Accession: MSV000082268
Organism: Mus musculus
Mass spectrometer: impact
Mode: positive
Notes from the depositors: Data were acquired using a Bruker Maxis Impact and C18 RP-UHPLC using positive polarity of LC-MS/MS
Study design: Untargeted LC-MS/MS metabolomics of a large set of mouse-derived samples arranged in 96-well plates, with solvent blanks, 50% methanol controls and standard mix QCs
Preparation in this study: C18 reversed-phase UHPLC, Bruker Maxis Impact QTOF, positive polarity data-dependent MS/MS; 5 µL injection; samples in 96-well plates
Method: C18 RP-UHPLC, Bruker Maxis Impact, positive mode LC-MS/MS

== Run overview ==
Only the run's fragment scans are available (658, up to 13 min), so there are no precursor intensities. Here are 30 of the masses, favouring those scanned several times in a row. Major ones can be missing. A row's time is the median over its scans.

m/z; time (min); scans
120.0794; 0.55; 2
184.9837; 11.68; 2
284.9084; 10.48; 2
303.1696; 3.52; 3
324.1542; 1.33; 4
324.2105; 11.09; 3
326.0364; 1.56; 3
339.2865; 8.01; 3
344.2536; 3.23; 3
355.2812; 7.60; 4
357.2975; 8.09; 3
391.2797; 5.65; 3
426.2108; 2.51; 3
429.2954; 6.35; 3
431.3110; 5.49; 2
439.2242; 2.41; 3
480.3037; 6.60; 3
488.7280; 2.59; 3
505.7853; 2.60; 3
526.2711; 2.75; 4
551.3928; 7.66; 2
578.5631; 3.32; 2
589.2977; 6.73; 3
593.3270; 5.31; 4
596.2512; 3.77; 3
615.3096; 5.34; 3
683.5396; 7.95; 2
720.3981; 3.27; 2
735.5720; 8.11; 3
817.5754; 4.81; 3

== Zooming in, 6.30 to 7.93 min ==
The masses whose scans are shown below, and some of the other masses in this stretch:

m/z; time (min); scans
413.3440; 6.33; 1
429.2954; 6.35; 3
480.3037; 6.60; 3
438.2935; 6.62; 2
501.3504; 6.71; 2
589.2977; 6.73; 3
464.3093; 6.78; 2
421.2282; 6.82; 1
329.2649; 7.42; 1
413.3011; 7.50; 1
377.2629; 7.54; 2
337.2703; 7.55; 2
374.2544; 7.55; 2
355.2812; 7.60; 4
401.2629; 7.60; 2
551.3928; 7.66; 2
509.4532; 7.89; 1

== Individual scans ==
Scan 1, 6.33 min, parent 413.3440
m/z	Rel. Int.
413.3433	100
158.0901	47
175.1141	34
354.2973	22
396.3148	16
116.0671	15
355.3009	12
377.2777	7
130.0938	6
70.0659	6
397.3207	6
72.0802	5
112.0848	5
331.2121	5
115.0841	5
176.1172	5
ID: [M+H]+ of C22H44N4O3; a weak lead is C16:0 N-Acyl Arginine, CCCCCCCCCCCCCCCC(=O)NC(CCCN=C(N)N)C(=O)O or something close to it. Estimated probability 0.69.
Annotated peaks:
- 70.0659 C4H8N+
- 72.0802 C4H10N+
- 112.0848 C5H10N3+
- 115.0841 C5H11N2O+
- 158.0901 C6H12N3O2+
- 354.2973 C21H40NO3+
- 355.3009 C19H39N4O2+
- 396.3148 C22H42N3O3+
- 413.3433 C22H45N4O3+ precursor

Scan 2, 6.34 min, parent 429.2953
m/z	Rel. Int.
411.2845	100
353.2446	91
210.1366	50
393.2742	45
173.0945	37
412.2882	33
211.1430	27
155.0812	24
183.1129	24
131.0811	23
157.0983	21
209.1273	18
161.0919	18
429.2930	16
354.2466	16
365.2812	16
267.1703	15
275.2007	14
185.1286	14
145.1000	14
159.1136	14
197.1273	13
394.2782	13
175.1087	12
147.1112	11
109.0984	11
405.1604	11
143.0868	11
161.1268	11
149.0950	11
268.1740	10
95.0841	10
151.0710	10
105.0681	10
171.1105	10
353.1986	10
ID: Composition C27H41O4+; not identified further. Estimated probability 1.00. Class: Steroids and steroid derivatives.
Annotated peaks:
- 95.0841 C7H11+
- 105.0681 C8H9+
- 145.1000 C11H13+
- 149.0950 C10H13O+
- 157.0983 C12H13+
- 173.0945 C12H13O+
- 175.1087 C12H15O+
- 267.1703 C19H23O+
- 275.2007 C18H27O2+
- 353.2446 C24H33O2+
- 365.2812 C26H37O+
- 393.2742 C27H37O2+
- 411.2845 C27H39O3+
- 429.2930 C27H41O4+ precursor

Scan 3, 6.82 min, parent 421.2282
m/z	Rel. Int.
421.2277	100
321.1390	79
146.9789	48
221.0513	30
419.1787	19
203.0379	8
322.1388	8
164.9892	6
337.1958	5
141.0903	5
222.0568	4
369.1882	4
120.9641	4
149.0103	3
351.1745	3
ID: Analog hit: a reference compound | CCCCOCCOP(=O)(OCCOCCCC)OCCOCCC(C)O | [M+Na]+ | delta -15.9949 | -O. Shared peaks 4, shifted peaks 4. So [M+Na]+ of C18H39O7P. Treat the relationship as a lead only.
Annotated peaks:
- 141.0903 C8H13O2+
- 146.9789 C2H5NaO4P+
- 164.9892 C2H7NaO5P+
- 321.1390 C12H27NaO6P+
- 421.2277 C18H39NaO7P+ precursor

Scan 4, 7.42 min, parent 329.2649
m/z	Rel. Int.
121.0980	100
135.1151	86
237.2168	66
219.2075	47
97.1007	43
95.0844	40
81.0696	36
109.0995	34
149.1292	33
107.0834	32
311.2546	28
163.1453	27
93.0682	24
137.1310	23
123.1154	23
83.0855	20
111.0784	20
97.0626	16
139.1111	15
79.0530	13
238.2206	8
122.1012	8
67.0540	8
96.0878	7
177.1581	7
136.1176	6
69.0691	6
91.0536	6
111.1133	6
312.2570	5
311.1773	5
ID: Composition C19H37O4+; not identified further. Estimated probability 1.00. Class: Glycerolipids.
Annotated peaks:
- 67.0540 C5H7+
- 69.0691 C5H9+
- 79.0530 C6H7+
- 81.0696 C6H9+
- 83.0855 C6H11+
- 91.0536 C7H7+
- 93.0682 C7H9+
- 95.0844 C7H11+
- 97.0626 C6H9O+
- 97.1007 C7H13+
- 107.0834 C8H11+
- 109.0995 C8H13+
- 111.0784 C7H11O+
- 123.1154 C9H15+
- 135.1151 C10H15+
- 137.1310 C10H17+
- 139.1111 C9H15O+
- 163.1453 C12H19+
- 219.2075 C16H27+
- 237.2168 C16H29O+
- 311.2546 C19H35O3+

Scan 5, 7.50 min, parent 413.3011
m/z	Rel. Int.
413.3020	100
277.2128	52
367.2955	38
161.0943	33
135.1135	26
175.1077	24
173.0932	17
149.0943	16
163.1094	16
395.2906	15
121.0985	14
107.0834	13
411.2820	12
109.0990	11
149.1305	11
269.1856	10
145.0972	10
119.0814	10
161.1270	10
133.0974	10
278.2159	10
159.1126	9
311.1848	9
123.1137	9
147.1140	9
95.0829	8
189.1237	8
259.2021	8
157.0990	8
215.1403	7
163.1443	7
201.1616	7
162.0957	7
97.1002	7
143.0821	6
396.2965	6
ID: C27H41O3+; most likely C27H40O3 as [M+H]+. No structure assigned. Estimated probability 0.90. Class: Steroids and steroid derivatives.
Annotated peaks:
- 97.1002 C7H13+
- 107.0834 C8H11+
- 109.0990 C8H13+
- 121.0985 C9H13+
- 147.1140 C11H15+
- 149.0943 C10H13O+
- 149.1305 C11H17+
- 157.0990 C12H13+
- 161.0943 C11H13O+
- 163.1094 C11H15O+
- 173.0932 C12H13O+
- 189.1237 C13H17O+
- 201.1616 C15H21+
- 215.1403 C15H19O+
- 259.2021 C18H27O+
- 269.1856 C19H25O+
- 277.2128 C18H29O2+
- 367.2955 C26H39O+
- 395.2906 C27H39O2+
- 413.3020 C27H41O3+ precursor
Structure candidates for C27H40O3 [M+H]+, most likely first:
- CC(CCCC(C)C1CCC2C3C=CC4=CC(=O)CCC4(C)C3CCC12C)C(=O)O (in silico), p=15%
- COC(=O)CCCCC(C)C1CCC2C3C=CC4=CC(=O)CCC4(C)C3CCC12C, p=4%
- none of these, p=81%

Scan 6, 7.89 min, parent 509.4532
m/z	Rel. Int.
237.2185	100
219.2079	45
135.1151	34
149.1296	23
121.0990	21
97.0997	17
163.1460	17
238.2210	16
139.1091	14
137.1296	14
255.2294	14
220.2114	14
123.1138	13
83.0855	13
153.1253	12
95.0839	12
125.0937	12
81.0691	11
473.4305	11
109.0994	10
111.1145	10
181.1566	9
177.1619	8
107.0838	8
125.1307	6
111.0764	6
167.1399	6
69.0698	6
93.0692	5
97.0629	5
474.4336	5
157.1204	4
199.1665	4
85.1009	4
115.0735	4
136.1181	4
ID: Composition C32H61O4+; not identified further. Estimated probability 1.00. Class: Fatty Acyls.
Annotated peaks:
- 69.0698 C5H9+
- 81.0691 C6H9+
- 83.0855 C6H11+
- 85.1009 C6H13+
- 93.0692 C7H9+
- 95.0839 C7H11+
- 97.0629 C6H9O+
- 97.0997 C7H13+
- 107.0838 C8H11+
- 109.0994 C8H13+
- 111.1145 C8H15+
- 115.0735 C6H11O2+
- 121.0990 C9H13+
- 125.0937 C8H13O+
- 125.1307 C9H17+
- 135.1151 C10H15+
- 137.1296 C10H17+
- 139.1091 C9H15O+
- 149.1296 C11H17+
- 153.1253 C10H17O+
- 157.1204 C9H17O2+
- 163.1460 C12H19+
- 167.1399 C11H19O+
- 177.1619 C13H21+
- 181.1566 C12H21O+
- 199.1665 C12H23O2+
- 219.2079 C16H27+
- 237.2185 C16H29O+
- 255.2294 C16H31O2+
- 473.4305 C32H57O2+

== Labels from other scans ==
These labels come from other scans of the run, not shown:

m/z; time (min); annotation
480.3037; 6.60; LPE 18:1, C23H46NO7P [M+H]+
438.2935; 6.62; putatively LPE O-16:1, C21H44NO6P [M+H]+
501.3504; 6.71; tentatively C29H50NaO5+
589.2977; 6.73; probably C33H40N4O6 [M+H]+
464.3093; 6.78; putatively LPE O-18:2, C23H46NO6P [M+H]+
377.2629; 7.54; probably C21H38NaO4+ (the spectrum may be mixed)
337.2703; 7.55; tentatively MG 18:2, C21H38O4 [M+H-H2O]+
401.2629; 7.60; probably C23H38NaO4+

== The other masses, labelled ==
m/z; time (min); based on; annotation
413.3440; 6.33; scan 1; tentatively C16:0 N-Acyl Arginine or an isomer, C22H44N4O3 [M+H]+
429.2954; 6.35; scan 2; C27H41O4+
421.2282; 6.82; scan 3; probably C18H39O7P [M+Na]+
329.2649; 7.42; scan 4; C19H37O4+
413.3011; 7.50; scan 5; probably C27H40O3 [M+H]+
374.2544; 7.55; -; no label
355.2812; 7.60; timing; probably [M+H]+ of the molecule that gives 337.2703 (tentatively MG 18:2)
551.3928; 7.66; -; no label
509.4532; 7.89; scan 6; C32H61O4+

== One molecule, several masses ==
- At 7.55 min, 2 masses probably come from one molecule, tentatively MG 18:2 (C21H38O4): 337.2703 [M+H-H2O]+ and 355.2812 [M+H]+.